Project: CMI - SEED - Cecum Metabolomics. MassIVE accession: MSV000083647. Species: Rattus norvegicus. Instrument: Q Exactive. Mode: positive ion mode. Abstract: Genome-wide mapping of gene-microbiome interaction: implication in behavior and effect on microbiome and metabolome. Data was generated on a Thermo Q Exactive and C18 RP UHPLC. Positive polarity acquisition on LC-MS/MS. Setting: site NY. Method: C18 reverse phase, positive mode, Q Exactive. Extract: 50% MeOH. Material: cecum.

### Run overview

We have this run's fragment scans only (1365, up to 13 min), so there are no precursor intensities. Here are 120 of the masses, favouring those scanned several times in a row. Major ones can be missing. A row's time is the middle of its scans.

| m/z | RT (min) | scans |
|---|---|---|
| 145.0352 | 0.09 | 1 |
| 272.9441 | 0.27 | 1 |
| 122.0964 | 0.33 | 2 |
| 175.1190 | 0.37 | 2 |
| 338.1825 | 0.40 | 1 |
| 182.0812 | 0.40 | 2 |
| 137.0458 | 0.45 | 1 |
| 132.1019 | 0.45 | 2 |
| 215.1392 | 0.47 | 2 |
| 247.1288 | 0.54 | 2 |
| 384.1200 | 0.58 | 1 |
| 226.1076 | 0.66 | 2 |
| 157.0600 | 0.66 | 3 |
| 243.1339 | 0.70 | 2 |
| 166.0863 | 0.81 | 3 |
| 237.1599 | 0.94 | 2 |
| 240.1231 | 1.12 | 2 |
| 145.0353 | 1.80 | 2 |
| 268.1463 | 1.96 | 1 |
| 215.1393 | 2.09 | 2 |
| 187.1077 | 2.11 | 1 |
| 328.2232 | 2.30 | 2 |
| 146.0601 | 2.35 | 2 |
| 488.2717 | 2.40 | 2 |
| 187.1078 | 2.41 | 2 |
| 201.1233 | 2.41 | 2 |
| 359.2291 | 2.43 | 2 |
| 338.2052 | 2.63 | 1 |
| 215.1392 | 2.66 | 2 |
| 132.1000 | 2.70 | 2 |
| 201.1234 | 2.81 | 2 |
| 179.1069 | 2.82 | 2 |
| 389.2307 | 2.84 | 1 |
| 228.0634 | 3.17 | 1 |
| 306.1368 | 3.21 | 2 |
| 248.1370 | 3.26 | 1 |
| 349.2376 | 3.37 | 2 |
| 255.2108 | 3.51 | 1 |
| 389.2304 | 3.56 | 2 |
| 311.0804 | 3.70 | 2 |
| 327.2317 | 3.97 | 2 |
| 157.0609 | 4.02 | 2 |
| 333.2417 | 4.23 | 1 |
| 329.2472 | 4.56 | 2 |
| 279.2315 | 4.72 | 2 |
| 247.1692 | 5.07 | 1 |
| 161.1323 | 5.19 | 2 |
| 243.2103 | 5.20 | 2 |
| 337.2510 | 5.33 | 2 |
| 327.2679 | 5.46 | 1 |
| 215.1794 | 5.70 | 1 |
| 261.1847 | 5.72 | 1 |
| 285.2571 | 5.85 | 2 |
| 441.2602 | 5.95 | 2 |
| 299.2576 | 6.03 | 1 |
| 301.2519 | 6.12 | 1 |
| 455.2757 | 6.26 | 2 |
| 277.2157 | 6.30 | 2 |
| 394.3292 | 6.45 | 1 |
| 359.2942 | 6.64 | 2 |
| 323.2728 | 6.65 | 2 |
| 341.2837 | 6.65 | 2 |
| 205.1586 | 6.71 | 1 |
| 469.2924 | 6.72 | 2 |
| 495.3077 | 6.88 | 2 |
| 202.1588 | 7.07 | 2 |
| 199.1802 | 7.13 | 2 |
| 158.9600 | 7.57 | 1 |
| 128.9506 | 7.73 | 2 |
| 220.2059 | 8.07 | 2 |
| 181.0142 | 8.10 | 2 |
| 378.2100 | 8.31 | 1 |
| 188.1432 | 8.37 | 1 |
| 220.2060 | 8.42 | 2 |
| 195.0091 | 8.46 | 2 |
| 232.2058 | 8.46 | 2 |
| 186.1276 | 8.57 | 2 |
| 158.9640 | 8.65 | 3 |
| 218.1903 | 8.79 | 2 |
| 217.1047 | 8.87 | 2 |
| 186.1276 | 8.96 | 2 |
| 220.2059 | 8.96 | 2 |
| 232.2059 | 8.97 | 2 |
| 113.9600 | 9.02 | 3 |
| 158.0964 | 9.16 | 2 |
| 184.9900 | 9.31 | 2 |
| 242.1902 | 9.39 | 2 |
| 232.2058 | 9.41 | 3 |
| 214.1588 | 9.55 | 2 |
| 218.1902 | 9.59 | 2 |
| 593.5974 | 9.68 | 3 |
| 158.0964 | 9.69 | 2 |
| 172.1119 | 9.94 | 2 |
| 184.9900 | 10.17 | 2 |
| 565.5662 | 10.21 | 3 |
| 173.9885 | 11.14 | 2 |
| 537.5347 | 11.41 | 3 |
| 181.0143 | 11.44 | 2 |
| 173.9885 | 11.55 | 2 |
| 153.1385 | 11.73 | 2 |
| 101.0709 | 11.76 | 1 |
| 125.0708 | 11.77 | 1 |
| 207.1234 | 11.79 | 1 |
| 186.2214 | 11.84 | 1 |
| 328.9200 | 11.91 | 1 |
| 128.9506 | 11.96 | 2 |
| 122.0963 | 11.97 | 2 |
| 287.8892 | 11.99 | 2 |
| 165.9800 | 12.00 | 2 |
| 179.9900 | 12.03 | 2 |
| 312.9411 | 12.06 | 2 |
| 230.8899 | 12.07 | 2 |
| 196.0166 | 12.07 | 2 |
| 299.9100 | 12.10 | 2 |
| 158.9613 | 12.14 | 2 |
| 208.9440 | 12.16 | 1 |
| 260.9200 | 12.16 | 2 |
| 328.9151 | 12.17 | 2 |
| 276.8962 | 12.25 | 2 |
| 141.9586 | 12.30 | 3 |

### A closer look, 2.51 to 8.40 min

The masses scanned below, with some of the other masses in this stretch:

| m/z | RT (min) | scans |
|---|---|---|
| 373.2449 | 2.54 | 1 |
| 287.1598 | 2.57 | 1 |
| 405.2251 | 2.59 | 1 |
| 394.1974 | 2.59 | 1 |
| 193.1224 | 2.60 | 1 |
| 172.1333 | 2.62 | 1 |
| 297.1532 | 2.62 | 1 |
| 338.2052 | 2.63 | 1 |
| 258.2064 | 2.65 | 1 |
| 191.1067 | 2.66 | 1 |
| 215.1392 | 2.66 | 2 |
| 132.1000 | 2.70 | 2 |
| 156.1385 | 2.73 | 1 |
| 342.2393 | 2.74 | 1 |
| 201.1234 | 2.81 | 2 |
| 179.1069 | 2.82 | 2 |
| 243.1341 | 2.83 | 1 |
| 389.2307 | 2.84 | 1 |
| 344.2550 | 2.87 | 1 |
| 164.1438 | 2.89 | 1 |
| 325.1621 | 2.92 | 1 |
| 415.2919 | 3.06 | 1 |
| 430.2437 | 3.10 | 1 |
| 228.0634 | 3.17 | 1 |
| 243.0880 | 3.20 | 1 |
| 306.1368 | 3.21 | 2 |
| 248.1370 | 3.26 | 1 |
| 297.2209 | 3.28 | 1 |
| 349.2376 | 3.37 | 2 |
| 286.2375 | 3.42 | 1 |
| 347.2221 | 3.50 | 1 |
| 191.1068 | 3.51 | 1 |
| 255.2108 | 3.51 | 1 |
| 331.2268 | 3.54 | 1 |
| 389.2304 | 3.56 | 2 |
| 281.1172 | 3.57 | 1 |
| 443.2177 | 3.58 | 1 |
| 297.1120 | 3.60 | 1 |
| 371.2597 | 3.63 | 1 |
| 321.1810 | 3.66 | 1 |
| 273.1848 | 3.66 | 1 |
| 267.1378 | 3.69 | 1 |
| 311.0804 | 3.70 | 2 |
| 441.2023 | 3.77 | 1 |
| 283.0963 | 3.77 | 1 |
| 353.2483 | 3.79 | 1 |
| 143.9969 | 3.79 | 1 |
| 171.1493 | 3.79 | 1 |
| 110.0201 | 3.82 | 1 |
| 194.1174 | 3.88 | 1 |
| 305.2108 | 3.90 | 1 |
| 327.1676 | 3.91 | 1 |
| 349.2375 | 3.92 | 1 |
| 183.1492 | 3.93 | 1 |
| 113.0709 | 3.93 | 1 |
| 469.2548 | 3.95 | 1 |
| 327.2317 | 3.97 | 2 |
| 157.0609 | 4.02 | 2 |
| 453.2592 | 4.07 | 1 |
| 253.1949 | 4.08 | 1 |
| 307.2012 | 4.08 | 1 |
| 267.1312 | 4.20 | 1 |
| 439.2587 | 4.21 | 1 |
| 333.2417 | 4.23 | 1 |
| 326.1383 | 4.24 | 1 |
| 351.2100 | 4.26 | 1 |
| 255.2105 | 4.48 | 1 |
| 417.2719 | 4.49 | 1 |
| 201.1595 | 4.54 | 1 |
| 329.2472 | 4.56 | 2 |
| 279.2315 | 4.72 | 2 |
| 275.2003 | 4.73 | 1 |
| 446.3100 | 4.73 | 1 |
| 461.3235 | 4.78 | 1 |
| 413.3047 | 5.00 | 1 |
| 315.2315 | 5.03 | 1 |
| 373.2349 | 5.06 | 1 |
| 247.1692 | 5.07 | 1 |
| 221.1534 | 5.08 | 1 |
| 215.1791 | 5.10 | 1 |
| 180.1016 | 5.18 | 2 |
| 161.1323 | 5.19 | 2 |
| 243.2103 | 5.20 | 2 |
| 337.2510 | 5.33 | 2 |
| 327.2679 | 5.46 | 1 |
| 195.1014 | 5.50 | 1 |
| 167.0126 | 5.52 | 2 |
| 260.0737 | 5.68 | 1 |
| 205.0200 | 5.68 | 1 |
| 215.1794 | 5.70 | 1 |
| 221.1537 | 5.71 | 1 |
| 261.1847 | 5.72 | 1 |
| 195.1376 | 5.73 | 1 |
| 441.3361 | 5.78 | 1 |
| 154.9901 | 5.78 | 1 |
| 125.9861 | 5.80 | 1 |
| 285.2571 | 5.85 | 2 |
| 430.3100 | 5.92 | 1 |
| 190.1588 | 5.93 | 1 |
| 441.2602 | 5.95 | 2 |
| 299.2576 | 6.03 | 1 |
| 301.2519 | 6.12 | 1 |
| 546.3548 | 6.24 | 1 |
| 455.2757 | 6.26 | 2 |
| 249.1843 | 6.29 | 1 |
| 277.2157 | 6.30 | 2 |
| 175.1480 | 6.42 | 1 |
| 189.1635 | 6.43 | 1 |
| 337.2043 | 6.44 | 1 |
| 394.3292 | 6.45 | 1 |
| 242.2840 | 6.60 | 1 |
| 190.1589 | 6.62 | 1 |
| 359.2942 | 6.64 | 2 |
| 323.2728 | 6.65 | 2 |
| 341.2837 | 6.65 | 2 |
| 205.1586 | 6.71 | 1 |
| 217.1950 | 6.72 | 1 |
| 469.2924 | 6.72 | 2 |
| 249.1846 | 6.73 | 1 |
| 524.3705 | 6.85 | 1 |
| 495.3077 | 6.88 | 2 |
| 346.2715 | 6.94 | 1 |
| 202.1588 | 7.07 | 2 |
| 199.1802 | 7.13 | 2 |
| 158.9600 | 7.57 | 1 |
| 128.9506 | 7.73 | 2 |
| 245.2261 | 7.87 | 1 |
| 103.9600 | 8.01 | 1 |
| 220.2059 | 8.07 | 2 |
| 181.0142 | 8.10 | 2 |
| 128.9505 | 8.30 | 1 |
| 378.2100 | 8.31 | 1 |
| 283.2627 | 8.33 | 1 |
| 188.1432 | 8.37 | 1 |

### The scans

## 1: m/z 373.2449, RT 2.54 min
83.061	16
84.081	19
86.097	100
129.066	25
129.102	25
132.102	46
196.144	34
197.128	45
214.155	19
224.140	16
Likely formula C17H32N4O5 ([M+H]+, ion C17H33N4O5+). (p = 0.97).
Chance of each structure for C17H32N4O5 [M+H]+:
  Gln-Ile-Leu, CCC(C)C(NC(=O)C(N)CCC(N)=O)C(=O)NC(CC(C)C)C(=O)O (0.08)
  Gln-Leu-Ile, CCC(C)C(NC(=O)C(CC(C)C)NC(=O)C(N)CCC(N)=O)C(=O)O (0.05)
  Gln-Leu-Leu, CC(C)CC(NC(=O)C(CC(C)C)NC(=O)C(N)CCC(N)=O)C(=O)O (0.05)
  not listed (0.82)

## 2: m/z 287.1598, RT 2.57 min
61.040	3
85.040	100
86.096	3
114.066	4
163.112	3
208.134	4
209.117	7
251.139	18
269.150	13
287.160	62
Peaks explained: 251.139 C13H19N2O3+, 85.040 C3H5N2O+. Likely formula C13H22N2O5 ([M+H]+, ion C13H23N2O5+). (p = 0.83).
Chance of each structure for C13H22N2O5 [M+H]+:
  O=C(O)CCCCCCCC(C(=O)O)C1CNC(=O)N1 (in silico) (0.13)
  not listed (0.87)

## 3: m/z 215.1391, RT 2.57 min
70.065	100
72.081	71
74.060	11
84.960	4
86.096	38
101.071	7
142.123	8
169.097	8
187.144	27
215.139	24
The ion is C10H19N2O3+. (p = 1.00)

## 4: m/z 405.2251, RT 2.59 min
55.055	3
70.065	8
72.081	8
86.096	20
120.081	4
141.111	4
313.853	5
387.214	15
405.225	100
Mass differences fit H2O to 387.214. Fragments with one fitting formula: 120.081 C8H10N+, 86.096 C5H12N+, 72.081 C4H10N+, 70.065 C4H8N+, 55.055 C4H7+. No formula scored well. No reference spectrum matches.

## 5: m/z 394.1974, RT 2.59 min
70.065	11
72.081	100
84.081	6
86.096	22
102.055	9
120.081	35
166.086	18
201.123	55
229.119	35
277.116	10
Likely Val-Glu-Phe, CC(C)C(N)C(=O)NC(CCC(=O)O)C(=O)NC(Cc1ccccc1)C(=O)O or a close isomer (C19H27N3O6, [M+H]+). (p = 0.70) Class: Carboxylic acids and derivatives.

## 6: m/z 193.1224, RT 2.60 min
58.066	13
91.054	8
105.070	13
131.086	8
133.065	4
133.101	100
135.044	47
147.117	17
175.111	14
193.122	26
Assigned product ions: 175.111 C12H15O+, 147.117 C11H15+, 135.044 C8H7O2+, 133.101 C10H13+. The ion is C12H17O2+. (p = 1.00)

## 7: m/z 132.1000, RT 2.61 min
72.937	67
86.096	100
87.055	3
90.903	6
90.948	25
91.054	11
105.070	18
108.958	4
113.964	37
Likely formula C6H13NO2 ([M+H]+, ion C6H14NO2+). Some main peaks are unassigned, so the spectrum may be mixed.

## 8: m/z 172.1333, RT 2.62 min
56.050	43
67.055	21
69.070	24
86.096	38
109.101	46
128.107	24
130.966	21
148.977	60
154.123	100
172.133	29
Mass differences fit H2O to 154.123. [M+H]+ of C9H17NO2, probably gabapentin, NCC1(CC(=O)O)CCCCC1. (p = 0.70).
Chance of each structure for C9H17NO2 [M+H]+:
  gabapentin, NCC1(CC(=O)O)CCCCC1 (0.70)
  not listed (0.30)

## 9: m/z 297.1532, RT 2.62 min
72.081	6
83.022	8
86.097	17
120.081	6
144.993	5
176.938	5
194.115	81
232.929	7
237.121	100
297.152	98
Fragments with one fitting formula: 86.097 C5H12N+, 72.081 C4H10N+. Formula candidates: C11H22N4NaO4+, score 0.09. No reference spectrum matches.

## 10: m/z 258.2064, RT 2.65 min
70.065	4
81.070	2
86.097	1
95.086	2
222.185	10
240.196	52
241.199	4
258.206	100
Fragments: 240.196 C14H26NO2+, 222.185 C14H24NO+, 95.086 C7H11+, 70.065 C4H8N+. Likely formula C14H27NO3 ([M+H]+, ion C14H28NO3+). (p = 0.95).
Chance of each structure for C14H27NO3 [M+H]+:
  CC1NC(CCCCCCCC(=O)O)CCC1O (0.21)
  not listed (0.79)

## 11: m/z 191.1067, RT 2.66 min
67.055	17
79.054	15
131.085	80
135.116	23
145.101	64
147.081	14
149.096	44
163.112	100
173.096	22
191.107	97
The ion is C12H15O2+. Possibly formed in the source. (p = 1.00)

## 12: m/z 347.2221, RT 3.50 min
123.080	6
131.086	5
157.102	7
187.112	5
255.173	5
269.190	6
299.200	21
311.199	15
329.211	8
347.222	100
The ion is C21H31O4+. (p = 0.99)

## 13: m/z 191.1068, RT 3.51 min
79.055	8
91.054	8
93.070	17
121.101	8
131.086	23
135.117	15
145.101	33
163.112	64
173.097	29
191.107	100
Assigned product ions: 173.097 C12H13O+, 163.112 C11H15O+, 145.101 C11H13+. The ion is C12H15O2+. (p = 1.00)

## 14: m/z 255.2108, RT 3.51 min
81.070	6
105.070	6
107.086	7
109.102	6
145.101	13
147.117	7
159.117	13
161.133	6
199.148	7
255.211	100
The ion is C19H27+. (p = 1.00). Class: Steroids and steroid derivatives.
Chance of each structure for C19H30O2 [M+H-2H2O]+:
  CC12C=CCC1C1C(O)CC3CC(O)CCC3(C)C1CC2 (0.10)
  not listed (0.90)

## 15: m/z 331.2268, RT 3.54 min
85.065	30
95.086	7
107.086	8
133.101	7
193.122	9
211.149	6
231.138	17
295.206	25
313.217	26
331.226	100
The ion is C21H31O3+. (p = 1.00) Class: Steroids and steroid derivatives.

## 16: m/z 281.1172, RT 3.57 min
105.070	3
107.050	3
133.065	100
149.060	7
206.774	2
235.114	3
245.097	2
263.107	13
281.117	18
The ion is C18H17O3+. (p = 0.98) Class: Furanoid lignans.

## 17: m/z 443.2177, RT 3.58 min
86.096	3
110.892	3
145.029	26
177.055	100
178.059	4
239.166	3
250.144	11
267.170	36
Fragments: 267.170 C14H23N2O3+, 177.055 C10H9O3+. The ion is C24H31N2O6+. (p = 0.95)

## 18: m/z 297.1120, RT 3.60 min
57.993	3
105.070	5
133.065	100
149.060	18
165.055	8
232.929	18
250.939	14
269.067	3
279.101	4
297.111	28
The ion is C18H17O4+. (p = 1.00)

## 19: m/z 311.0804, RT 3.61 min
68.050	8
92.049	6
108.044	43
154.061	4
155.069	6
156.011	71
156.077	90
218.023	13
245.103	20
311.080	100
Assigned ions: 156.077 C6H10N3O2+, 156.011 C6H6NO2S+, 108.044 C6H6NO+. Sulfadimethoxine, C12H14N4O4S, [M+H]+, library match (level 2). SMILES COc1cc(NS(=O)(=O)c2ccc(N)cc2)nc(OC)n1 The spectrum does not separate it from Sulfadoxine (COc1ncnc(NS(=O)(=O)c2ccc(N)cc2)c1OC).

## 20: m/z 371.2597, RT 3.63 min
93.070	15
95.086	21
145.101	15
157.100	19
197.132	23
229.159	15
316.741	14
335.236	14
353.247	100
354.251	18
The ion is C24H35O3+. (p = 1.00)

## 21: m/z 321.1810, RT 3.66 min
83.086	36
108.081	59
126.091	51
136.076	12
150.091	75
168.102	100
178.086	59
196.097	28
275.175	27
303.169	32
Fragments: 178.086 C10H12NO2+, 168.102 C9H14NO2+, 150.091 C9H12NO+, 108.081 C7H10N+. Likely formula C17H24N2O4 ([M+H]+, ion C17H25N2O4+). (p = 0.91)

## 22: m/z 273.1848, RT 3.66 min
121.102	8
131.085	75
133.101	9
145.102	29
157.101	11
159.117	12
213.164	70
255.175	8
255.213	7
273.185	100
Peaks explained: 213.164 C16H21+, 159.117 C12H15+, 157.101 C12H13+, 145.102 C11H13+, 133.101 C10H13+, 131.085 C10H11+. The ion is C18H25O2+. (p = 1.00)

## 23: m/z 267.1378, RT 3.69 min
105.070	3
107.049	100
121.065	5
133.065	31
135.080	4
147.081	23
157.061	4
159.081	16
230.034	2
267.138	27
The ion is C18H19O2+. (p = 1.00)

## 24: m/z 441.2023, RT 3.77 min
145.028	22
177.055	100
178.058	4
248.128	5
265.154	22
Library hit: Diferuloyl putrescine; C24H28N2O6; [M+H]+; COc1cc(C=CC(=O)NCCCCNC(=O)C=Cc2ccc(O)c(OC)c2)ccc1O. A positional isomer or stereoisomer could give the same spectrum.

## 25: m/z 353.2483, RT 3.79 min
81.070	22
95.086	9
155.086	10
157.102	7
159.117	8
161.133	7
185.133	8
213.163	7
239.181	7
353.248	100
The ion is C24H33O2+. A better scan would help confirm this. (p = 0.91)

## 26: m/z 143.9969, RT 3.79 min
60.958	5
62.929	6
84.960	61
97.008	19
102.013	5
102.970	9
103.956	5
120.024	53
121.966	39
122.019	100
Reads as inorganic or metal-containing ion. A better scan would help confirm this. (p = 0.78)

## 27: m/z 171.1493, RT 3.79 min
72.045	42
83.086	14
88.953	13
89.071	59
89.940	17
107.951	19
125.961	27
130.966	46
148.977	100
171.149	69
Fragment formulas: 89.071 C3H9N2O+, 83.086 C6H11+, 72.045 C3H6NO+. Tentative composition C9H19N2O+. Some main peaks are unassigned, so the spectrum may be mixed.

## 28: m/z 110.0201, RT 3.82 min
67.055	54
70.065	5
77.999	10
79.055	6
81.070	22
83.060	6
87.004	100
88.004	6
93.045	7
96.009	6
No formula scored well. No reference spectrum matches.

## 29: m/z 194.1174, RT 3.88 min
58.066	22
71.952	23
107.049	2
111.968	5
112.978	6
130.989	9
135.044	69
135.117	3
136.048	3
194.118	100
Mass differences fit C3H9N to 135.044. Likely formula C11H16NO2 ([M]+, ion C11H16NO2+). (p = 0.81).
Chance of each structure for C11H16NO2 [M]+:
  (4-carboxyphenyl)methyl-trimethylazanium, C[N+](C)(C)Cc1ccc(C(=O)O)cc1 (0.48)
  (3-carboxyphenyl)methyl-trimethylazanium, C[N+](C)(C)Cc1cccc(C(=O)O)c1 (0.03)
  not listed (0.49)

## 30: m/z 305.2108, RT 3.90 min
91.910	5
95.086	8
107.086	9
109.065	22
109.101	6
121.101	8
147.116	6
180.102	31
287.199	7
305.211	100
Mass differences fit H2O to 287.199. Likely formula C19H28O3 ([M+H]+, ion C19H29O3+). A better scan would help confirm this. (p = 0.76).
Chance of each structure for C19H28O3 [M+H]+:
  CC12CCC(=O)C=C1CCC1C2CCC2(C)C1CCC2(O)O (0.05)
  CC1=CC(=O)CC2C1(C)CCC1CC(CC(=O)O)CCC12C (0.04)
  CC12CCC3C(CCC4=CC(=O)CCC43C)C1C(O)(O)CC2 (0.03)
  not listed (0.88)

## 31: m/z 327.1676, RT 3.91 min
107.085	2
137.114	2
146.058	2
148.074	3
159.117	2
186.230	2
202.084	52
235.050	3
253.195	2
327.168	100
Tentative composition C17H24N2NaO3+. (p = 0.69)

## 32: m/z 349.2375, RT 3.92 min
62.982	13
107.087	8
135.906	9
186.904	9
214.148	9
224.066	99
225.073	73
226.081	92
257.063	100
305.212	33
The ion is C21H33O4+. A better scan would help confirm this. Some main peaks are unassigned, so the spectrum may be mixed.

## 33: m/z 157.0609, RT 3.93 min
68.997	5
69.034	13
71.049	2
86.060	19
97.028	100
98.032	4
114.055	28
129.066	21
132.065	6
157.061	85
Assigned ions: 129.066 C5H9N2O2+, 114.055 C5H8NO2+, 97.028 C5H5O2+. The ion is C6H9N2O3+. (p = 1.00) Class: Diazines. Possibly formed in the source.

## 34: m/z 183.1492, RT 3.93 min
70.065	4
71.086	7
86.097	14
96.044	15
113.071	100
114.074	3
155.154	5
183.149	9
Peaks explained: 113.071 C5H9N2O+, 96.044 C5H6NO+, 86.097 C5H12N+, 71.086 C5H11+. The ion is C10H19N2O+. (p = 1.00)

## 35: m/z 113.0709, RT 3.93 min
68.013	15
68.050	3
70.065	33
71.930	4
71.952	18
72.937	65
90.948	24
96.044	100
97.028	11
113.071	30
Likely formula C5H8N2O ([M+H]+, ion C5H9N2O+). (p = 0.94)

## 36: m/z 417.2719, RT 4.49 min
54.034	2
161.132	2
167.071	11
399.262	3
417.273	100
Mass differences fit H2O to 399.262. Tentative composition C22H38N2NaO4+. (p = 0.64).
Chance of each structure for C22H38N2O4 [M+Na]+:
  COCCNC(=O)C(C)C1CCC2(C)CCC(NC(=O)C3CC3)C(C)C2C1O (0.23)
  not listed (0.77)

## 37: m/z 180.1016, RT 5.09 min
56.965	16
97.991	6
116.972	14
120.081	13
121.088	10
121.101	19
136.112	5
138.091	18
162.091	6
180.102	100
Mass differences fit H2O to 162.091, C2H2O to 138.091, CO2 to 136.112, C2H4O2 to 120.081. Tentative composition C10H14NO2+. (p = 0.89)

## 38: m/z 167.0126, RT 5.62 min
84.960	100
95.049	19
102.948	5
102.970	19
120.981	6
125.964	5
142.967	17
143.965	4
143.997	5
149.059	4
Reads as inorganic or metal-containing ion. (p = 0.80)

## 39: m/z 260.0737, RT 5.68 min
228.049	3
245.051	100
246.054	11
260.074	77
Tentative composition C14H14NO2S+. (p = 0.86)

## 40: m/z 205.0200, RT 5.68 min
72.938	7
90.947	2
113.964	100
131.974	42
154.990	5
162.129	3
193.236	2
Reads as inorganic or metal-containing ion. (p = 0.80)

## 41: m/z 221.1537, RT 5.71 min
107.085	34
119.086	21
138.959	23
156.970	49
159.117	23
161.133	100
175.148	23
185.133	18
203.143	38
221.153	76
Mass differences fit H2O to 203.143, 2 H2O to 185.133, CH2O2 to 175.148, C2H4O2 to 161.133. Assigned ions: 203.143 C14H19O+, 161.133 C12H17+. Likely formula C14H20O2 ([M+H]+, ion C14H21O2+). (p = 0.90).
Chance of each structure for C14H20O2 [M+H]+:
  C=C1CCCC2(C)CC3OC(=O)CC3CC12 (0.10)
  not listed (0.90)

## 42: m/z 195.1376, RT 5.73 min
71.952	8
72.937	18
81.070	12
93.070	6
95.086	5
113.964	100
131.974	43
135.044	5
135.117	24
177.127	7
Mass differences fit C2H4O2 to 135.117. Likely formula C12H18O2 ([M+H]+, ion C12H19O2+). Some main peaks are unassigned, so the spectrum may be mixed.

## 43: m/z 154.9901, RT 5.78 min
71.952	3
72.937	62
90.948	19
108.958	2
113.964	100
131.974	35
Reads as inorganic or metal-containing ion. (p = 0.80)

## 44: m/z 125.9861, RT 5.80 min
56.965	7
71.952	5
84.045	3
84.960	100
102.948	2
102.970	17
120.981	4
Reads as calcium adduct ion (CaC3H4NO2+). (p = 0.65)

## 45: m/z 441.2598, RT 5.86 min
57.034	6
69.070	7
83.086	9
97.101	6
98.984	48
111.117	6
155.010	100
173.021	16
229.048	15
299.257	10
A weak lead: LPG O-14:1, C20H41O8P, [M+H]+. (p = 0.64)

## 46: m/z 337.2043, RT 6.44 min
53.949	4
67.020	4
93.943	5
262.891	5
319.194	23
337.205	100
Mass differences fit H2O to 319.194. Formula candidates: C19H30ClN2O+, score 0.17. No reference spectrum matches.

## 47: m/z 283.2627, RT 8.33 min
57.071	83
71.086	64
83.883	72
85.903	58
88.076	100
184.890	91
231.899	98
Fragments: 71.086 C5H11+, 57.071 C4H9+. Tentative composition C18H35O2+. Some main peaks are unassigned, so the spectrum may be mixed.

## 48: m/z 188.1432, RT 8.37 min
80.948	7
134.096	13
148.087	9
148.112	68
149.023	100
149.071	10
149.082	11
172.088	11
Tentative composition C13H18N+. Some main peaks are unassigned, so the spectrum may be mixed.

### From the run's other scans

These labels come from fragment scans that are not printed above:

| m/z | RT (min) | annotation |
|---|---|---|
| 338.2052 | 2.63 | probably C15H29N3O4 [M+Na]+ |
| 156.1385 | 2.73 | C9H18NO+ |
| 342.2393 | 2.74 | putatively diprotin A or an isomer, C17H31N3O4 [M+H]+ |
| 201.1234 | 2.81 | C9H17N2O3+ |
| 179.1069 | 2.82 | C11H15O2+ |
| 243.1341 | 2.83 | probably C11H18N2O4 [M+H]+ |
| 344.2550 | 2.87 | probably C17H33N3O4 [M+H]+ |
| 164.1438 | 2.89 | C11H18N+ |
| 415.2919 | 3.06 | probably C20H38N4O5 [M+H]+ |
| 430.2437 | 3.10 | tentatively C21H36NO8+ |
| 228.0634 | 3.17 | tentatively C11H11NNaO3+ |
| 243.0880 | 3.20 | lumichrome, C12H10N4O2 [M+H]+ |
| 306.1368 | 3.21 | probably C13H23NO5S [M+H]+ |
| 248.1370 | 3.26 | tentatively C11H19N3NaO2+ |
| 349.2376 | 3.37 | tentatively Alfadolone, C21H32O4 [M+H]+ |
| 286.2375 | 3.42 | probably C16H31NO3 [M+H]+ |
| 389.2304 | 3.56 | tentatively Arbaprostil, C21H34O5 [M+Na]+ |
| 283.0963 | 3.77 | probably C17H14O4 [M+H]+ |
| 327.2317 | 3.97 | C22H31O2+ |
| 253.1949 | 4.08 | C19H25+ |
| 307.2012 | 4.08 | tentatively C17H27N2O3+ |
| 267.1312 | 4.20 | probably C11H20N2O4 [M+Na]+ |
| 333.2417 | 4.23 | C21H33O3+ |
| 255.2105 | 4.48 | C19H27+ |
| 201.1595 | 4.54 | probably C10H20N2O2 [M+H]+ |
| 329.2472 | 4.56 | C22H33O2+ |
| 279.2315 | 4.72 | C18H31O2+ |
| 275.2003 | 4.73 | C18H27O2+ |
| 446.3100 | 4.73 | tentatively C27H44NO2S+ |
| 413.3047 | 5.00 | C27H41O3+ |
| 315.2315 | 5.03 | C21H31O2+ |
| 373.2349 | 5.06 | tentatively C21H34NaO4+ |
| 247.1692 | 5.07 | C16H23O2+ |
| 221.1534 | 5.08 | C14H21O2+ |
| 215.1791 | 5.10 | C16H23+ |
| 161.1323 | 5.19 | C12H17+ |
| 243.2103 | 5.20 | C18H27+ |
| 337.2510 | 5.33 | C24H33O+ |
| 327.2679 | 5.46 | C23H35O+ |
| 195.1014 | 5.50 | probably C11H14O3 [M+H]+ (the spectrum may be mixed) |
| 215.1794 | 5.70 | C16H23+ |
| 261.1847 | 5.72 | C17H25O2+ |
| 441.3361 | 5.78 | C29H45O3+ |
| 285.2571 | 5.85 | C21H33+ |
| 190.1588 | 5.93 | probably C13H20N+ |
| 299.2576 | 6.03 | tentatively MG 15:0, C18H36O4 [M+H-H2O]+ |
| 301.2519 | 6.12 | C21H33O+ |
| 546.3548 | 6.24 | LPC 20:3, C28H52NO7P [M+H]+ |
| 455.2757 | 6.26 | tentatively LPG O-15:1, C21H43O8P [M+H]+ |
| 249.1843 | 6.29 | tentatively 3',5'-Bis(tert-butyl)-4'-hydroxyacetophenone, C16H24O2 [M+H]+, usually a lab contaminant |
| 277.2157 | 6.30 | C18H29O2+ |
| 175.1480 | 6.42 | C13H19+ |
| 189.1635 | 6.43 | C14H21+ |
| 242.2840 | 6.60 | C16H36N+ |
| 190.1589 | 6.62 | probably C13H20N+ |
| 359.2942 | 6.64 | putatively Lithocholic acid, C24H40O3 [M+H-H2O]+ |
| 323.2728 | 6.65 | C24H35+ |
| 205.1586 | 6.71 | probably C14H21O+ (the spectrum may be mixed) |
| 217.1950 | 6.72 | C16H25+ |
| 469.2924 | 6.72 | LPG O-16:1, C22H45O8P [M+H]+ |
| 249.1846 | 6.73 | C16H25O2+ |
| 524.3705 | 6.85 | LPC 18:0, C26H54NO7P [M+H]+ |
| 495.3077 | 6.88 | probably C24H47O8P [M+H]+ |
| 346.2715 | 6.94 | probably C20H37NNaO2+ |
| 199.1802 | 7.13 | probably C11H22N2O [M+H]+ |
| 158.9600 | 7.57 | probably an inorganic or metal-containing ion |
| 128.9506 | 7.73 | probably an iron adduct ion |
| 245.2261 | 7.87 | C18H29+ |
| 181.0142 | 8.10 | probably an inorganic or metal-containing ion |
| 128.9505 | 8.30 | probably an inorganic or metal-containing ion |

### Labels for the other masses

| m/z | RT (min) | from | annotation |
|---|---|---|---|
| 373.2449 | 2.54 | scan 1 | probably C17H32N4O5 [M+H]+ |
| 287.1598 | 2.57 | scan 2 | probably C13H22N2O5 [M+H]+ |
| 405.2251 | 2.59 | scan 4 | unassigned |
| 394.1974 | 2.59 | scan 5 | likely Val-Glu-Phe or an isomer, C19H27N3O6 [M+H]+ |
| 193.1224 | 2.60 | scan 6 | C12H17O2+ |
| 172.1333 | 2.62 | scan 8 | likely gabapentin, C9H17NO2 [M+H]+ |
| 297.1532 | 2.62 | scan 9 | unassigned |
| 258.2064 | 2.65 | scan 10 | probably C14H27NO3 [M+H]+ |
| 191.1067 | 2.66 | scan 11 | C12H15O2+ |
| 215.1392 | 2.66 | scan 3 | C10H19N2O3+ |
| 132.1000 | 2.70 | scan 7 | probably C6H13NO2 [M+H]+ (the spectrum may be mixed) |
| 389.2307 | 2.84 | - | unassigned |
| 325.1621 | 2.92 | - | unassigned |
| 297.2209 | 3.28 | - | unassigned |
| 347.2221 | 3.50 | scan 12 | C21H31O4+ |
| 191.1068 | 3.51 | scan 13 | C12H15O2+ |
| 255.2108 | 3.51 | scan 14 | C19H27+ |
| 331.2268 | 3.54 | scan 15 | C21H31O3+ |
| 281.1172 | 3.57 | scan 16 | C18H17O3+ |
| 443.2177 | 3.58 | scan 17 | C24H31N2O6+ |
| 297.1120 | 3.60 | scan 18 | C18H17O4+ |
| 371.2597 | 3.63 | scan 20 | C24H35O3+ |
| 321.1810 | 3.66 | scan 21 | probably C17H24N2O4 [M+H]+ |
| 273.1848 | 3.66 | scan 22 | C18H25O2+ |
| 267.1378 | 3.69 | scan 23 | C18H19O2+ |
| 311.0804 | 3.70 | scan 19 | putatively Sulfadimethoxine or an isomer, C12H14N4O4S [M+H]+, often an added standard |
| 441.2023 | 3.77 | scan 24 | putatively Diferuloyl putrescine, C24H28N2O6 [M+H]+ |
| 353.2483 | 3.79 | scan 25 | probably C24H33O2+ |
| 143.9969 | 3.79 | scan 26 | probably an inorganic or metal-containing ion |
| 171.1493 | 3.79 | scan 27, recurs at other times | tentatively C9H19N2O+ (the spectrum may be mixed) (perhaps background, or a peak's tail) |
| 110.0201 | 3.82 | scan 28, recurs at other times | unassigned (perhaps background, or a peak's tail) |
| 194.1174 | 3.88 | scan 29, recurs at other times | probably C11H16NO2 [M]+ (perhaps background, or a peak's tail) |
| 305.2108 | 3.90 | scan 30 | probably C19H28O3 [M+H]+ |
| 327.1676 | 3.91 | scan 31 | tentatively C17H24N2NaO3+ |
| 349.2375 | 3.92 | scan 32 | probably C21H33O4+ (the spectrum may be mixed) |
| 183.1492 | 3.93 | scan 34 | C10H19N2O+ |
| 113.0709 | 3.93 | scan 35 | probably C5H8N2O [M+H]+ |
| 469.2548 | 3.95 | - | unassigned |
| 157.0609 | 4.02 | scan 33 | C6H9N2O3+ |
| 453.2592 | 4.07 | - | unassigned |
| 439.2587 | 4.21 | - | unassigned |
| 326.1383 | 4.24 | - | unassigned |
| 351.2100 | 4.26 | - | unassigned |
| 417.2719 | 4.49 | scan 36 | tentatively C22H38N2NaO4+ |
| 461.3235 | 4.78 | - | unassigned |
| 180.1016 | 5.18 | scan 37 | tentatively C10H14NO2+ |
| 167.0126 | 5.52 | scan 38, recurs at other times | probably an inorganic or metal-containing ion (perhaps background, or a peak's tail) |
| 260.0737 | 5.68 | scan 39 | tentatively C14H14NO2S+ |
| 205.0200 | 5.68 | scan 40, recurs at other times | probably an inorganic or metal-containing ion (perhaps background, or a peak's tail) |
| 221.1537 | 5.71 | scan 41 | probably C14H20O2 [M+H]+ |
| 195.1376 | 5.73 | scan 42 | probably C12H18O2 [M+H]+ (the spectrum may be mixed) |
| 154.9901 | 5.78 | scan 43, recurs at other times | probably an inorganic or metal-containing ion (perhaps background, or a peak's tail) |
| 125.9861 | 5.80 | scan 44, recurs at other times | probably a calcium adduct ion (perhaps background, or a peak's tail) |
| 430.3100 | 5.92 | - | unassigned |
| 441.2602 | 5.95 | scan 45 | tentatively LPG O-14:1, C20H41O8P [M+H]+ |
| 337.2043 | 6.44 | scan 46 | unassigned |
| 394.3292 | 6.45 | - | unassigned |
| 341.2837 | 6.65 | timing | probably [M+H-2H2O]+ of the molecule that gives 359.2942 (putatively Lithocholic acid) |
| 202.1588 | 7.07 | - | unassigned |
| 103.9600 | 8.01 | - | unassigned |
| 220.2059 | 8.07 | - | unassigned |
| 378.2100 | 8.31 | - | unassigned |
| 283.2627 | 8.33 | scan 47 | tentatively C18H35O2+ (the spectrum may be mixed) |
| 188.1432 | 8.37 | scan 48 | tentatively C13H18N+ (the spectrum may be mixed) |

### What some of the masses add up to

- At 6.64 min, 2 masses probably come from one molecule, putatively Lithocholic acid (C24H40O3): 359.2942 [M+H-H2O]+ and 341.2837 [M+H-2H2O]+.